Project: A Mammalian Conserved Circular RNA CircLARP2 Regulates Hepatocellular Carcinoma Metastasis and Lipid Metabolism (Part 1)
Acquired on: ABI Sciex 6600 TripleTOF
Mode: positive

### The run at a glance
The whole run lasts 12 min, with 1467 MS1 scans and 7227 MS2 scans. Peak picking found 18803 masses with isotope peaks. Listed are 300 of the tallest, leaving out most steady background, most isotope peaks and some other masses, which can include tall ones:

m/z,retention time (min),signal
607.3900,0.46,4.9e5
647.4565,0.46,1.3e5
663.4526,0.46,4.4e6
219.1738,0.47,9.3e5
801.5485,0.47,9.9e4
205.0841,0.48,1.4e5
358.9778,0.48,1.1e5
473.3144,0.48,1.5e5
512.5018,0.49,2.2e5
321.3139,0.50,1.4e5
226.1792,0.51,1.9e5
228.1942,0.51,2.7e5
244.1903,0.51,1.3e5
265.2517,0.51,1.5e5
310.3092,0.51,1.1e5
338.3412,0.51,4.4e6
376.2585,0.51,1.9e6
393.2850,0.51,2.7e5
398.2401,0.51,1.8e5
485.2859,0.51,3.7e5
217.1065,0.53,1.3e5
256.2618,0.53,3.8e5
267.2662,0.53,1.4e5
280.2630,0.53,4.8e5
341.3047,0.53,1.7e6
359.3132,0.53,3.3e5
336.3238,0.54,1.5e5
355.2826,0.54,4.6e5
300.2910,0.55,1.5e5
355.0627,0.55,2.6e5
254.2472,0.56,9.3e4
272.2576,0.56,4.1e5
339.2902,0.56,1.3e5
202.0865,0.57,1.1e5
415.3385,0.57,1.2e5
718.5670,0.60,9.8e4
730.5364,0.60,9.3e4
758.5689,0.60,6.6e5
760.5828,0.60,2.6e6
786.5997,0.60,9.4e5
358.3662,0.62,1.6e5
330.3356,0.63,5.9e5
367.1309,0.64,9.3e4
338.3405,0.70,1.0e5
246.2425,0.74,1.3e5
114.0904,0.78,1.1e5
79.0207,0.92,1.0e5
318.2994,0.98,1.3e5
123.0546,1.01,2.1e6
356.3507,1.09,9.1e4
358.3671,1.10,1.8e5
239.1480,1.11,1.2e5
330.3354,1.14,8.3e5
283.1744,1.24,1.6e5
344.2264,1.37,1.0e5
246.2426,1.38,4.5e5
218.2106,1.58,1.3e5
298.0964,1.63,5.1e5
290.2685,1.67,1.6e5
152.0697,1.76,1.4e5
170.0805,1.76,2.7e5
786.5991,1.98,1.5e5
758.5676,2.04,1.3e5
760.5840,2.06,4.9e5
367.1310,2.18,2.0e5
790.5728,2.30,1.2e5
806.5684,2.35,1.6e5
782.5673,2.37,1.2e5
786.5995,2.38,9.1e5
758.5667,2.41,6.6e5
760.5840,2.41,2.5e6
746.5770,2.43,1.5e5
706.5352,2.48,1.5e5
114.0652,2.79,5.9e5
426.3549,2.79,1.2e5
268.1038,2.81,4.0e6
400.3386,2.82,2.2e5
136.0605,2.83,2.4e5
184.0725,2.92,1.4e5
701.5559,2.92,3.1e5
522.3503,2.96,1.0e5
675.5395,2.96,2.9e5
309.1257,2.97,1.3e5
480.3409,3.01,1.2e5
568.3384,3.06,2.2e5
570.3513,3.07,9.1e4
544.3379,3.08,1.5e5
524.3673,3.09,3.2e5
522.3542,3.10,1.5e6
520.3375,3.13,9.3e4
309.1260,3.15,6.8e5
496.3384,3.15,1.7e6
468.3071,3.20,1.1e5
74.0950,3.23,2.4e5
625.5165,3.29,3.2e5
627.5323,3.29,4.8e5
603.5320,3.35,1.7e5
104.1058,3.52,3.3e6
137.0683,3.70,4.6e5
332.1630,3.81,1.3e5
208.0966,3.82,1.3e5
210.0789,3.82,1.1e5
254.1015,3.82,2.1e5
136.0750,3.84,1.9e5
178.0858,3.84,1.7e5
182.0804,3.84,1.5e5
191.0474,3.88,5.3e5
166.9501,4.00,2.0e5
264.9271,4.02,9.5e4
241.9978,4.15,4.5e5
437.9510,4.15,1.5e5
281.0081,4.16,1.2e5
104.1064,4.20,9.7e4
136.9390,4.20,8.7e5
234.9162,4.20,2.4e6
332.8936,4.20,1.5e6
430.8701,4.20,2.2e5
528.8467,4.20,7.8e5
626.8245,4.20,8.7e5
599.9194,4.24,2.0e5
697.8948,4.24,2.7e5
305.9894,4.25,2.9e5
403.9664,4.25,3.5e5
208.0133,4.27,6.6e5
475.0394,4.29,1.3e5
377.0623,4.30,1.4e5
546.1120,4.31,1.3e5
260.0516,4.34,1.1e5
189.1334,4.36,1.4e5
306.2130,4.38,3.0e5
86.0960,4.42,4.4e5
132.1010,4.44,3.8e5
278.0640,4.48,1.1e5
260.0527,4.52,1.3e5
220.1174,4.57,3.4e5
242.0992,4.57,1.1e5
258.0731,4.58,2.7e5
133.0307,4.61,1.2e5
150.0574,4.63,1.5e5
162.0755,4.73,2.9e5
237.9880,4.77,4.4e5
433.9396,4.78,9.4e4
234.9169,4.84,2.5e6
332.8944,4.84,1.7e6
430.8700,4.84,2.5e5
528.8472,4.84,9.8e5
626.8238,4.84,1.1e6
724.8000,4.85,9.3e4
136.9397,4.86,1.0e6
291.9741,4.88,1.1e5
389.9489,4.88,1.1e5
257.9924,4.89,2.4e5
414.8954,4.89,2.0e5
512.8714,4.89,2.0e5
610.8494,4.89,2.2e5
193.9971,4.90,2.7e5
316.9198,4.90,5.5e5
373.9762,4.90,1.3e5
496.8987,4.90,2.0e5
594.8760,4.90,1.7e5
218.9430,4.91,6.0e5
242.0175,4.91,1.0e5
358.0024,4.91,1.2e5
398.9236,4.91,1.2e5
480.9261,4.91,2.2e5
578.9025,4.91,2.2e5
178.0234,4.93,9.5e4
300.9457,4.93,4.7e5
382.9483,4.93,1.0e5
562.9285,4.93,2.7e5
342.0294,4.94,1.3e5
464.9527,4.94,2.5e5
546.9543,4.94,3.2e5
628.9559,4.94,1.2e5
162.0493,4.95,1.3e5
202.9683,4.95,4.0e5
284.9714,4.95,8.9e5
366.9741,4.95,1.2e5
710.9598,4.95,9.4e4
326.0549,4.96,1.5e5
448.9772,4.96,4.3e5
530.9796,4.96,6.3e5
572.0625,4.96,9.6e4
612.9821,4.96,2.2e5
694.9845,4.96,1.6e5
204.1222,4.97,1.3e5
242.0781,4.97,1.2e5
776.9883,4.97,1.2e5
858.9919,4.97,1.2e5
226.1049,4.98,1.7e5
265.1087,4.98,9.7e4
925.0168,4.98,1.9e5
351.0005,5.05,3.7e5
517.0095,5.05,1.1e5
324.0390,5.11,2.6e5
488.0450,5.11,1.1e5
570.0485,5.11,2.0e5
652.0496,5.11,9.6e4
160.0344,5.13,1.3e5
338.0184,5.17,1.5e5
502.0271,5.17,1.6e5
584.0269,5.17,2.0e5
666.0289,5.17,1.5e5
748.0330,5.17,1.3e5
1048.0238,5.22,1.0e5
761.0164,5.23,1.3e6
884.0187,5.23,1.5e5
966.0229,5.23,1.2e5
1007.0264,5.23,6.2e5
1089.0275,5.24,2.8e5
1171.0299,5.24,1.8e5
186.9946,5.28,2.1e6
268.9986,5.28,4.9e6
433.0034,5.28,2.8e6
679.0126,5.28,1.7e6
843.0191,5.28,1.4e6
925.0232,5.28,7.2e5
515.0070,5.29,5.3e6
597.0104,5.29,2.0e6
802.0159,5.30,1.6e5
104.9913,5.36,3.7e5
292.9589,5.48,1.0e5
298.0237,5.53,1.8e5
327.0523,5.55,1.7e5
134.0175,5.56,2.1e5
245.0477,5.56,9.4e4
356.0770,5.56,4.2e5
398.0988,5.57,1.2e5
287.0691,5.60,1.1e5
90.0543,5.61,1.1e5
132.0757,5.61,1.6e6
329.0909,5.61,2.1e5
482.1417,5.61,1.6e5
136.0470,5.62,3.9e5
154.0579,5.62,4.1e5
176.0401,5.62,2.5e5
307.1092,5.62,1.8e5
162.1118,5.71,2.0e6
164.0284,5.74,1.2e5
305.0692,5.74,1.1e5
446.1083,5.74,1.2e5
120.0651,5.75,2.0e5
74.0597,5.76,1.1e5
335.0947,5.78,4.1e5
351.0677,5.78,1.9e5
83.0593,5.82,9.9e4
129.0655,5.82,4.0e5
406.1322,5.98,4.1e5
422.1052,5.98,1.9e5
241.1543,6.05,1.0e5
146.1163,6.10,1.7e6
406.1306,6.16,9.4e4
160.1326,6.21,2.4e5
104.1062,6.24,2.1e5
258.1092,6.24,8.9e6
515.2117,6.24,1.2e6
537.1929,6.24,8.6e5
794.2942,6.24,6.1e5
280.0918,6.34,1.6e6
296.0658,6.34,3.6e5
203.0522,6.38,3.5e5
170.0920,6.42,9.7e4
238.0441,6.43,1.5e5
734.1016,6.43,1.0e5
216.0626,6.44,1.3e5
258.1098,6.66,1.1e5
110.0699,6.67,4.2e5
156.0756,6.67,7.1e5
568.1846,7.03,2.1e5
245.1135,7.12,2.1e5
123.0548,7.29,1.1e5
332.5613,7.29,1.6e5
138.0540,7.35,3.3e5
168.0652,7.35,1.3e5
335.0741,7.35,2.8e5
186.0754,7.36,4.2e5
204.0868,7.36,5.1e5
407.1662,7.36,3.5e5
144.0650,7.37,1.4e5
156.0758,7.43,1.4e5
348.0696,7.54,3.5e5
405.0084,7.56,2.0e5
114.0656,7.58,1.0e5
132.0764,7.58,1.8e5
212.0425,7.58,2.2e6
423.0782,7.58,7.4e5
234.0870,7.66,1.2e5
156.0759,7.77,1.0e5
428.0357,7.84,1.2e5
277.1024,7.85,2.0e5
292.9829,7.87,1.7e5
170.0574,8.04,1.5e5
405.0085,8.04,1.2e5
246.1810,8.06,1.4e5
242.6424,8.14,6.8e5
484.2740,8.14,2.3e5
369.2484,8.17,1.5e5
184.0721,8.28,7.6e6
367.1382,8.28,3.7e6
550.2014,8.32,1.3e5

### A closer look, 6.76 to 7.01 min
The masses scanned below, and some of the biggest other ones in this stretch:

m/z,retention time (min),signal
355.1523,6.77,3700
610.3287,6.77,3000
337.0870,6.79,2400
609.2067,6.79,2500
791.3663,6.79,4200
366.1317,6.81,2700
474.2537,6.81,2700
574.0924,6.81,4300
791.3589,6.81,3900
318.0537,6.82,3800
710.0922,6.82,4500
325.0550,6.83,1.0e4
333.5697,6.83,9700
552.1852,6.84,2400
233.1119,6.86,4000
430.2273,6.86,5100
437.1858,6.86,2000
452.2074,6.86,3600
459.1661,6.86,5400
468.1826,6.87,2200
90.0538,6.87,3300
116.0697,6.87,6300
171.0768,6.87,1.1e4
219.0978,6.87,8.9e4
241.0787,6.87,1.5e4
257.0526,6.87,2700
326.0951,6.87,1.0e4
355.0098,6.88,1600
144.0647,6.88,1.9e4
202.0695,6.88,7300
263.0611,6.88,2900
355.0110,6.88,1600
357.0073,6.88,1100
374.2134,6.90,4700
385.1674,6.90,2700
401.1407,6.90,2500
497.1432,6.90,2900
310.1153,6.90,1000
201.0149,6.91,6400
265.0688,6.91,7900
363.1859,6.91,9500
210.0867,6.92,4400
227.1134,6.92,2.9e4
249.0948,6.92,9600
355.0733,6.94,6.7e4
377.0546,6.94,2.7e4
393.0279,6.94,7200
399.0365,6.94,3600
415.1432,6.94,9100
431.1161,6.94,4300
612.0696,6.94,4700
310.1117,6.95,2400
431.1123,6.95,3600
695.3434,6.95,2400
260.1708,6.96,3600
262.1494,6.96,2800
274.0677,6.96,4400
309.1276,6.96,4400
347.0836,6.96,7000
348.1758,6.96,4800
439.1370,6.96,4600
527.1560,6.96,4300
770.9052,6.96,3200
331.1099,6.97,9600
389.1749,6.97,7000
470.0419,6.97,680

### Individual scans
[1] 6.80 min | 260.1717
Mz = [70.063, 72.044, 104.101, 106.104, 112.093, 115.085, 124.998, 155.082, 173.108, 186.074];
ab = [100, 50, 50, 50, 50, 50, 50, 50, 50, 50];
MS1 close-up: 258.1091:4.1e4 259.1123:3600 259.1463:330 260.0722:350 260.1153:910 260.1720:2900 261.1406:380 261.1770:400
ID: Composition C10H22N5O3+; not identified further. A better scan would help confirm this.

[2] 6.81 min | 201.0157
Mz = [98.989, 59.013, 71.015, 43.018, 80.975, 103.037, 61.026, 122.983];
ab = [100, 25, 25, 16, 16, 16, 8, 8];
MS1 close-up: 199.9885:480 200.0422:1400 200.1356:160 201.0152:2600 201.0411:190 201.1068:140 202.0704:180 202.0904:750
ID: Ion C4H10O7P+, likely [M+H]+ of C4H9O7P; structure open. Much of the strong signal is not assigned to this ion.

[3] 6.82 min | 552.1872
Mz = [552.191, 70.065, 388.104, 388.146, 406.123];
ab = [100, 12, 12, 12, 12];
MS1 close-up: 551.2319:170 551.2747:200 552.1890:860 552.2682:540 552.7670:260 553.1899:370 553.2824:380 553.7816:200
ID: Tentatively Glycan H-Trisaccharide, CC(=O)NC1C(O)OC(CO)C(OC2OC(CO)C(O)C(O)C2OC2OC(C)C(O)C(O)C2O)C1O or a related isomer (C20H35NO15, [M+Na]+). A better scan would help confirm this. (p = 0.55) The spectrum may be mixed.
Candidates for C20H35NO15 [M+Na]+, with the chance of each:
Glycan H-Trisaccharide, CC(=O)NC1C(O)OC(CO)C(OC2OC(CO)C(O)C(O)C2OC2OC(C)C(O)C(O)C2O)C1O (37%)
not listed (63%)
Fragment ions:
70.065 = C4H8N+
388.104 = C10H23NNaO13+ (loss of C10H12O2)
388.146 = C13H26NO12+ (loss of C7H9NaO3)
552.191 = precursor

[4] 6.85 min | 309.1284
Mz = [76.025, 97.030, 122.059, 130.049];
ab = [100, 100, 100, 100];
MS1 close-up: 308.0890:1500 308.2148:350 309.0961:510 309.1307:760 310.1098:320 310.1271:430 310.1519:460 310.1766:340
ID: Ion C11H21N2O8+, likely [M+H]+ of C11H20N2O8; structure open. A better scan would help confirm this. (p = 0.75) The spectrum may be mixed.
Candidates for C11H20N2O8 [M+H]+, with the chance of each:
Tn Antigen, CC(=O)NC1C(OCC(N)C(=O)O)OC(CO)C(O)C1O (21%)
CC(=O)NC1C(OC(=O)C(N)CO)OC(CO)C(O)C1O (6%)
CC(=O)NC1C(OC(=O)NCCO)OC(CO)C(O)C1O (3%)
CC(=O)NC(C=O)C(OC(=O)C(N)CO)C(O)C(O)CO (3%)
not listed (67%)
Fragment ions:
122.059 = C7H8NO+
130.049 = C5H8NO3+ (loss of C6H13NO5)

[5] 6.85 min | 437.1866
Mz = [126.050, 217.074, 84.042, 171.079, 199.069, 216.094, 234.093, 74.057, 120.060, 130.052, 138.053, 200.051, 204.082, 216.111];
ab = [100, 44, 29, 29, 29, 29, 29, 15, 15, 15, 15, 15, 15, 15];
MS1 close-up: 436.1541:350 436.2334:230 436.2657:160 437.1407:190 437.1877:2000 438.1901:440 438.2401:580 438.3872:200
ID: Tentatively CC(NC(=O)CCC(N)C(=O)O)C(=O)O (C8H14N2O5, [2M+H]+). Another ion of the same compound would help confirm this. (p = 0.68).
Fragment ions:
200.051 = C3H10N3O7+
217.074 = C15H9N2+

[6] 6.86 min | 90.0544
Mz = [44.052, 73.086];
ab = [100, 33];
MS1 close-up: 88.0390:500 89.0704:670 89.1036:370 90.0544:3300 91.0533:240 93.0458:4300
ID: Tentative composition C3H8NO2+. May be an in-source fragment.

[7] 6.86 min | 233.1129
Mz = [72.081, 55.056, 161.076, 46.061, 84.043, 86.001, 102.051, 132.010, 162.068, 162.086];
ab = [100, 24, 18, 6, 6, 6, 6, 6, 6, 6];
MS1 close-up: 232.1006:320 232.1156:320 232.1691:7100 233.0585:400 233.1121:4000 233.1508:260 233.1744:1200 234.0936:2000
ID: Ion C9H17N2O5+, likely [M+H]+ of C9H16N2O5; structure open. (p = 0.95).
Candidates for C9H16N2O5 [M+H]+, with the chance of each:
H-val-asp-oh, CC(C)C(N)C(=O)NC(CC(=O)O)C(=O)O (44%)
not listed (56%)
Fragment ions:
72.081 = C4H10N+ (loss of C5H7NO5)
84.043 = C4H6NO+ (loss of C5H11NO4)

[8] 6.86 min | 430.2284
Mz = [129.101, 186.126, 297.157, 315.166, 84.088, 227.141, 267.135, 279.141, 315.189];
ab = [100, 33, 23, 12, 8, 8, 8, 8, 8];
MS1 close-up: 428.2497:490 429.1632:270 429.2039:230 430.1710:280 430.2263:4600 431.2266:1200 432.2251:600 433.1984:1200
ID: Ion C18H32N5O7+, likely [M+H]+ of C18H31N5O7; structure open. (p = 0.87).
Candidates for C18H31N5O7 [M+H]+, with the chance of each:
NCCCCC(NC(=O)CNC(=O)C(N)CCC(=O)O)C(=O)N1CCCC1C(=O)O (in silico) (7%)
NCCCCC(N)C(=O)NCC(=O)NC(CCC(=O)O)C(=O)N1CCCC1C(=O)O (in silico) (3%)
not listed (90%)
Fragment ions:
267.135 = C13H19N2O4+ (loss of C5H13N3O3)
315.166 = C13H23N4O5+ (loss of C5H9NO2)

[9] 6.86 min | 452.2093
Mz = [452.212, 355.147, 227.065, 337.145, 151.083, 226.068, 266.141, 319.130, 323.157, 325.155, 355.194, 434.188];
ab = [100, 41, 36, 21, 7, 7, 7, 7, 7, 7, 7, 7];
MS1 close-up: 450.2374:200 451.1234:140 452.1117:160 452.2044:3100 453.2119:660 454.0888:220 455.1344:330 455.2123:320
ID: Appears at about the same time as scan 8, and the two masses fit one molecule, C18H31N5O7, as [M+H]+ there and [M+Na]+ here. So this ion is probably C18H31N5NaO7+.
Fragment ions:
319.130 = C16H19N2O5+
337.145 = C13H22N4NaO5+ (loss of C5H9NO2)
452.212 = precursor

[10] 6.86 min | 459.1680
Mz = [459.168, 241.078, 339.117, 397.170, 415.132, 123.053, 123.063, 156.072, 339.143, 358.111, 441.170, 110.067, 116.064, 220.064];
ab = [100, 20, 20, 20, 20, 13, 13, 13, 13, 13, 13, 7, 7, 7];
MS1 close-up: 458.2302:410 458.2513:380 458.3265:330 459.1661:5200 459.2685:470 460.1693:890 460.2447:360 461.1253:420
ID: Comes out with scan 5, and the two masses fit one molecule, C8H14N2O5, as [2M+H]+ there and [2M+Na]+ here. [2M+Na]+ of C8H14N2O5, probably CC(NC(=O)CCC(N)C(=O)O)C(=O)O. Another ion of the same compound would help confirm this. (p = 0.74).
Fragment ions:
123.053 = C4H8N2NaO+
397.170 = C15H26N4NaO7+ (loss of CH2O3)
415.132 = C15H24N2NaO10+ (loss of CH4N2)
459.168 = precursor

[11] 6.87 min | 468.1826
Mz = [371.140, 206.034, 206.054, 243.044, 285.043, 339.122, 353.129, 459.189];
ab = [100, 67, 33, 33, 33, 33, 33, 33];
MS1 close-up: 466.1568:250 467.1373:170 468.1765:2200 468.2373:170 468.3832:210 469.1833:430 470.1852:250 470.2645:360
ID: Tentative composition C18H31KN5O7+. Another ion of the same compound would help confirm this. (p = 0.50)

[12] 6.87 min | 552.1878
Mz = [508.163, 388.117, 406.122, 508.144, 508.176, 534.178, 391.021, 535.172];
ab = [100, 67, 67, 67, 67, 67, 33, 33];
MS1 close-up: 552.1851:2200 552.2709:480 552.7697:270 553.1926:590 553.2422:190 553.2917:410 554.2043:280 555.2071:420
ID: Tentatively Glycan H-Trisaccharide, CC(=O)NC1C(O)OC(CO)C(OC2OC(CO)C(O)C(O)C2OC2OC(C)C(O)C(O)C2O)C1O or a related isomer (C20H35NO15, [M+Na]+). (p = 0.51).
Fragment ions:
534.178 = C20H33NNaO14+ (loss of H2O)

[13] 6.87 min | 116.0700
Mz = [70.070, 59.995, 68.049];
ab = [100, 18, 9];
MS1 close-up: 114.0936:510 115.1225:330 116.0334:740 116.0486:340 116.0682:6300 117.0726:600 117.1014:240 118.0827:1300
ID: Composition C5H10NO2+; not identified further. A better scan would help confirm this. Much of the strong signal is not assigned to this ion.

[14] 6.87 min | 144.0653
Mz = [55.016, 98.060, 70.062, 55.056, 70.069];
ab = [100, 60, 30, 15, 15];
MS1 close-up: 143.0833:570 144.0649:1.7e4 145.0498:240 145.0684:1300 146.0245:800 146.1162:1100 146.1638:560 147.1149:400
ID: Composition C6H10NO3+; not identified further. A better scan would help confirm this. Much of the strong signal is not assigned to this ion.

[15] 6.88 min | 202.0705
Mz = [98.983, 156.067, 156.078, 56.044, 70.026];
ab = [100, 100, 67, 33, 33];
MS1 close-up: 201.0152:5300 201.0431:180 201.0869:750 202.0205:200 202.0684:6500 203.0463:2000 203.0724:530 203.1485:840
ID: Composition C8H12NO5+; not identified further. Another ion of the same compound would help confirm this.

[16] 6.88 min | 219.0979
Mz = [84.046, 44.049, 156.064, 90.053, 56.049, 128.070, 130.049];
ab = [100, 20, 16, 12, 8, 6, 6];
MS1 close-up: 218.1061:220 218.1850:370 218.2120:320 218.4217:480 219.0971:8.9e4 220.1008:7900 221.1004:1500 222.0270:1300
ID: [M+H]+ of Gamma-Glutamylalanine (C8H14N2O5); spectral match. CC(NC(=O)CCC(N)C(=O)O)C(=O)O.
Fragment ions:
44.049 = C2H6N+ (loss of C6H9NO5)
56.049 = C3H6N+ (loss of C5H9NO5)
128.070 = C6H10NO2+ (loss of C2H5NO3)

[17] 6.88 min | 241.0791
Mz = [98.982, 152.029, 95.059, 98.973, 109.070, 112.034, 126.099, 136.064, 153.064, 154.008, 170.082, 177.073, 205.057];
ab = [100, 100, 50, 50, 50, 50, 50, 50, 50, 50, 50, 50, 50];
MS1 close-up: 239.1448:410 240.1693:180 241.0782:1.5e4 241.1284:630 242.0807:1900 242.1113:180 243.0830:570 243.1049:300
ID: Comes out with scan 10, and the two masses fit one molecule, C8H14N2O5, as [2M+Na]+ there and [M+Na]+ here. The ion is then C8H14N2NaO5+.

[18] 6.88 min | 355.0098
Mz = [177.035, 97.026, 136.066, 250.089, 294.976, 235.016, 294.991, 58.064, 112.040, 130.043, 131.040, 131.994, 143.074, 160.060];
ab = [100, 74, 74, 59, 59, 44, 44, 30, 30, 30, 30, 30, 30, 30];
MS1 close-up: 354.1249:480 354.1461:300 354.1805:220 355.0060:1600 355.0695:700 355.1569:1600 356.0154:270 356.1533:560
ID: Fragments with one fitting formula: 112.040 C5H6NO2+, 58.064 C3H8N+. No formula scored well. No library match.

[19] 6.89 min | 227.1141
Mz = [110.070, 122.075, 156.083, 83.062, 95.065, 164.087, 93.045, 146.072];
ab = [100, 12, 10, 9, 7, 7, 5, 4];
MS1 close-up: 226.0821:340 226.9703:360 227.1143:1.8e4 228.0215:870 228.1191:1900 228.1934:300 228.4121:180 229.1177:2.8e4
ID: C9H14N4O3, seen as [M+H]+. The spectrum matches Carnosine, NCCC(=O)NC(Cc1c[nH]cn1)C(=O)O (MSI level 2).
Fragment ions:
93.045 = C5H5N2+ (loss of C4H10N2O3)
110.070 = C5H8N3+ histidine immonium
146.072 = C8H8N3+

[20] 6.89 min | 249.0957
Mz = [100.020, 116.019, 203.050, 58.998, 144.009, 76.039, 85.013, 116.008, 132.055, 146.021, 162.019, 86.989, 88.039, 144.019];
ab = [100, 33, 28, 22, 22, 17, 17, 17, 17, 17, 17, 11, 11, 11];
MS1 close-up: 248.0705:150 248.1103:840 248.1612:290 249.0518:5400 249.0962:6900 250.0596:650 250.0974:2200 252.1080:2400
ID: Elutes with scan 19, and together they fit one molecule, C9H14N4O3, as [M+H]+ there and [M+Na]+ here. From this scan alone: Fragments with one fitting formula: 88.039 C3H6NO2+, 76.039 C2H6NO2+. No formula scored well. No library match.

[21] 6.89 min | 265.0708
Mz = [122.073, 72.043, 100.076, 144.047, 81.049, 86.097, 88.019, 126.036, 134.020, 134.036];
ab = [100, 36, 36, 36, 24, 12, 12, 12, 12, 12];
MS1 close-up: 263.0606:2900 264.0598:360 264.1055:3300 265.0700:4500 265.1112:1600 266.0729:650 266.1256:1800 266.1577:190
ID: Appears at about the same time as scan 19, and the two masses fit one molecule, C9H14N4O3, as [M+H]+ there and [M+K]+ here. Without that clue: Fragments with one fitting formula: 100.076 C5H10NO+, 86.097 C5H12N+. No formula scored well. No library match.

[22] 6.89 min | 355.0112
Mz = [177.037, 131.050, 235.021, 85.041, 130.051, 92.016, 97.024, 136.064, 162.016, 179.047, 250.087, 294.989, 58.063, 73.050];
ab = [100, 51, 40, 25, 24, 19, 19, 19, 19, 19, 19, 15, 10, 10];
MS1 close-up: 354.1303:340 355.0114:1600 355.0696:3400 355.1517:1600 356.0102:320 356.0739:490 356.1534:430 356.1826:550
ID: Fragments with one fitting formula: 85.041 C3H5N2O+. No formula scored well. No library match. The spectrum may be mixed.

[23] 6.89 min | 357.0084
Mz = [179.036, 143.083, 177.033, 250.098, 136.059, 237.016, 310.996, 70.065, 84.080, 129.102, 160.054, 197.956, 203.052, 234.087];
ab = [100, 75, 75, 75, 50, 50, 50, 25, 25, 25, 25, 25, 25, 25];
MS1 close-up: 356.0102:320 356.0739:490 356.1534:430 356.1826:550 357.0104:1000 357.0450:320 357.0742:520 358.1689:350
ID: Fragments with one fitting formula: 84.080 C5H10N+, 70.065 C4H8N+. Often a marker: 84.080 (lysine or pipecolate immonium), 70.065 (proline immonium); isomers are possible. No formula scored well. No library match. The spectrum may be mixed.

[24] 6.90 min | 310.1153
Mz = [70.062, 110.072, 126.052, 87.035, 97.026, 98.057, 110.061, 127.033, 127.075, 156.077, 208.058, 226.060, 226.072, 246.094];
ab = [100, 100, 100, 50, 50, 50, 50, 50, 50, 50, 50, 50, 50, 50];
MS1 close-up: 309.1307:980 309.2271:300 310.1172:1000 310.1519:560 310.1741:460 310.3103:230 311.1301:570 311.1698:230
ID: Tentative composition C11H20NO9+. A better scan would help confirm this. The spectrum may be mixed.

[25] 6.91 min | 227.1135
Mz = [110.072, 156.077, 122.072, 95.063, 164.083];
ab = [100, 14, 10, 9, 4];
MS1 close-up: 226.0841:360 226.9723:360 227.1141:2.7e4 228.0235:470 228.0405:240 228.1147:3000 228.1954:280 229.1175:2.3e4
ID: [M+H]+, C9H14N4O3, NCCC(=O)NC(Cc1c[nH]cn1)C(=O)O, Carnosine [level 2].
Fragment ions:
110.072 = C5H8N3+ histidine immonium
122.072 = C6H8N3+ (loss of C3H7NO3)

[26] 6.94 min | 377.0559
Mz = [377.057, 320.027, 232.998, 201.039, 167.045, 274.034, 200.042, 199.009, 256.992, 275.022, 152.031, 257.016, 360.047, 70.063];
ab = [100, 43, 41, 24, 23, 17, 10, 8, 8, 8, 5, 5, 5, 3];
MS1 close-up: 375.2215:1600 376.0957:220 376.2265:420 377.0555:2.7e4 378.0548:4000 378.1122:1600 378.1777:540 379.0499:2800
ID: Composition C10H18N4NaO6S2+; not identified further. Another ion of the same compound would help confirm this. (p = 0.96).
Fragment ions:
167.045 = C7H7N2O3+
274.034 = C8H13NNaO6S+ (loss of C2H5N3S)
377.057 = precursor

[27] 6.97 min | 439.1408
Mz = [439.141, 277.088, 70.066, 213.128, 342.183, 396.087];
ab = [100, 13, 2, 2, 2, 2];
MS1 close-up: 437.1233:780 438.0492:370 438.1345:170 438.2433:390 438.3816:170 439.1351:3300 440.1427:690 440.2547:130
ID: Precursor loses C6H10O5 to 277.088. Fragments with one fitting formula: 70.066 C4H8N+. Often a marker: 70.066 (proline immonium); isomers are possible. No formula scored well. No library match.

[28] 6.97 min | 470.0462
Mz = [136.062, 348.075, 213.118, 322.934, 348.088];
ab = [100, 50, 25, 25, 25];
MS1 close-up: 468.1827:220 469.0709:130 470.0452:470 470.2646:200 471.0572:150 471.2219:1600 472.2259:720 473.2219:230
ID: No formula scored well. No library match. The spectrum may be mixed.

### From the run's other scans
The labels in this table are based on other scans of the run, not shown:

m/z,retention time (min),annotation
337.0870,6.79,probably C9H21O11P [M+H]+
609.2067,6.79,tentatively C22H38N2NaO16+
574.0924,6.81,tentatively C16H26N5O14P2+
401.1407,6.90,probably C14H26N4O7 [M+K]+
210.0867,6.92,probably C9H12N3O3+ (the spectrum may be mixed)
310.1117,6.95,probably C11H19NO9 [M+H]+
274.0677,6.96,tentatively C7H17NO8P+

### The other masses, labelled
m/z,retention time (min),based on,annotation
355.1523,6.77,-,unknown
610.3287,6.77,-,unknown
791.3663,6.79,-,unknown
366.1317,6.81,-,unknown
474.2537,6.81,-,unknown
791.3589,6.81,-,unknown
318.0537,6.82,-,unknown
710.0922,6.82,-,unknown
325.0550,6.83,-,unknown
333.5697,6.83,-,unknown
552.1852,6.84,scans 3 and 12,"tentatively Glycan H-Trisaccharide or an isomer, C20H35NO15 [M+Na]+ (the spectrum may be mixed)"
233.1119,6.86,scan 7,probably C9H16N2O5 [M+H]+
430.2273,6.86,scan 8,probably C18H31N5O7 [M+H]+
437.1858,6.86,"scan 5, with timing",probably [2M+H]+ of the molecule that gives 459.1661 (likely CC(NC(=O)CCC(N)C(=O)O)C(=O)O)
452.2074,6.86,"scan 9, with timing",probably [M+Na]+ of the molecule that gives 430.2273 (C18H31N5O7)
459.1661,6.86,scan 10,"likely CC(NC(=O)CCC(N)C(=O)O)C(=O)O, C8H14N2O5 [2M+Na]+"
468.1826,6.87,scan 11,tentatively C18H31KN5O7+
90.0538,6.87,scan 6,tentatively C3H8NO2+
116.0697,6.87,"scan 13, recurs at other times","probably C5H10NO2+ (the spectrum may be mixed) (perhaps background, or a peak's tail)"
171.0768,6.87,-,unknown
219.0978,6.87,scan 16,"putatively Gamma-Glutamylalanine, C8H14N2O5 [M+H]+"
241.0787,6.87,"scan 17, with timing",probably [M+Na]+ of the molecule that gives 219.0978 (putatively Gamma-Glutamylalanine)
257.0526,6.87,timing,probably [M+K]+ of the molecule that gives 219.0978 (putatively Gamma-Glutamylalanine)
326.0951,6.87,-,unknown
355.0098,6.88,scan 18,unknown
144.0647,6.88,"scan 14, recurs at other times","probably C6H10NO3+ (the spectrum may be mixed) (perhaps background, or a peak's tail)"
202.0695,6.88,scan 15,probably C8H12NO5+
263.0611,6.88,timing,probably [M+2Na-H]+ of the molecule that gives 219.0978 (putatively Gamma-Glutamylalanine)
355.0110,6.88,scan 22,unknown
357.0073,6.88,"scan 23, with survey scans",probably an isotope peak of 355.0110
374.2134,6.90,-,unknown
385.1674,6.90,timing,probably [M+Na]+ of the molecule that gives 401.1407 (C14H26N4O7)
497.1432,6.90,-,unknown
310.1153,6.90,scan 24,tentatively C11H20NO9+ (the spectrum may be mixed)
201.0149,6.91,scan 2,probably C4H9O7P [M+H]+ (the spectrum may be mixed)
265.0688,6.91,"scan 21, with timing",probably [M+K]+ of the molecule that gives 227.1134 (putatively Carnosine)
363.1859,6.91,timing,probably [M+H]+ of the molecule that gives 401.1407 (C14H26N4O7)
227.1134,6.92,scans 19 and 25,"putatively Carnosine, C9H14N4O3 [M+H]+"
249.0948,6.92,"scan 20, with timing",probably [M+Na]+ of the molecule that gives 227.1134 (putatively Carnosine)
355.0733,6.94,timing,probably [M+H]+ of the molecule that gives 377.0546 (C10H18N4O6S2)
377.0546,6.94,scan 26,"probably C10H18N4NaO6S2+, which with 355.0733, 393.0279 and 399.0365 fits [M+Na]+ of C10H18N4O6S2"
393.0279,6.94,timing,probably [M+K]+ of the molecule that gives 377.0546 (C10H18N4O6S2)
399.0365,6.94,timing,probably [M+2Na-H]+ of the molecule that gives 377.0546 (C10H18N4O6S2)
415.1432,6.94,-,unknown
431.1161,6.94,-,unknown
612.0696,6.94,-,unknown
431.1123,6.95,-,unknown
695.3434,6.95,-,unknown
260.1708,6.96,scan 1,probably C10H22N5O3+
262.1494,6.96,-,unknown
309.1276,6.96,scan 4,probably C11H20N2O8 [M+H]+ (the spectrum may be mixed)
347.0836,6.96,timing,probably [M+K]+ of the molecule that gives 309.1276 (C11H20N2O8)
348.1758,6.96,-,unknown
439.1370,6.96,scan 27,unknown
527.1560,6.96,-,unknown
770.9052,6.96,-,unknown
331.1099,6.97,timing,probably [M+Na]+ of the molecule that gives 309.1276 (C11H20N2O8)
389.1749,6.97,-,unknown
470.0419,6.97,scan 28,unknown

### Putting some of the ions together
- At 6.86 min, 2 masses probably come from one molecule, likely CC(NC(=O)CCC(N)C(=O)O)C(=O)O (C8H14N2O5): 459.1661 [2M+Na]+ and 437.1858 [2M+H]+.
- At 6.86 min, 2 masses probably come from one molecule, C18H31N5O7: 430.2273 [M+H]+ and 452.2074 [M+Na]+.
- At 6.87 min, 4 masses probably come from one molecule, putatively Gamma-Glutamylalanine (C8H14N2O5): 219.0978 [M+H]+, 241.0787 [M+Na]+, 257.0526 [M+K]+ and 263.0611 [M+2Na-H]+.
- At 6.90 min, 3 masses probably come from one molecule, C14H26N4O7: 401.1407 [M+K]+, 363.1859 [M+H]+ and 385.1674 [M+Na]+.
- At 6.92 min, 3 masses probably come from one molecule, putatively Carnosine (C9H14N4O3): 227.1134 [M+H]+, 249.0948 [M+Na]+ and 265.0688 [M+K]+.
- At 6.94 min, 4 masses probably come from one molecule, C10H18N4O6S2: 377.0546 [M+Na]+, 355.0733 [M+H]+, 393.0279 [M+K]+ and 399.0365 [M+2Na-H]+.
- At 6.96 min, 3 masses probably come from one molecule, C11H20N2O8: 309.1276 [M+H]+, 331.1099 [M+Na]+ and 347.0836 [M+K]+.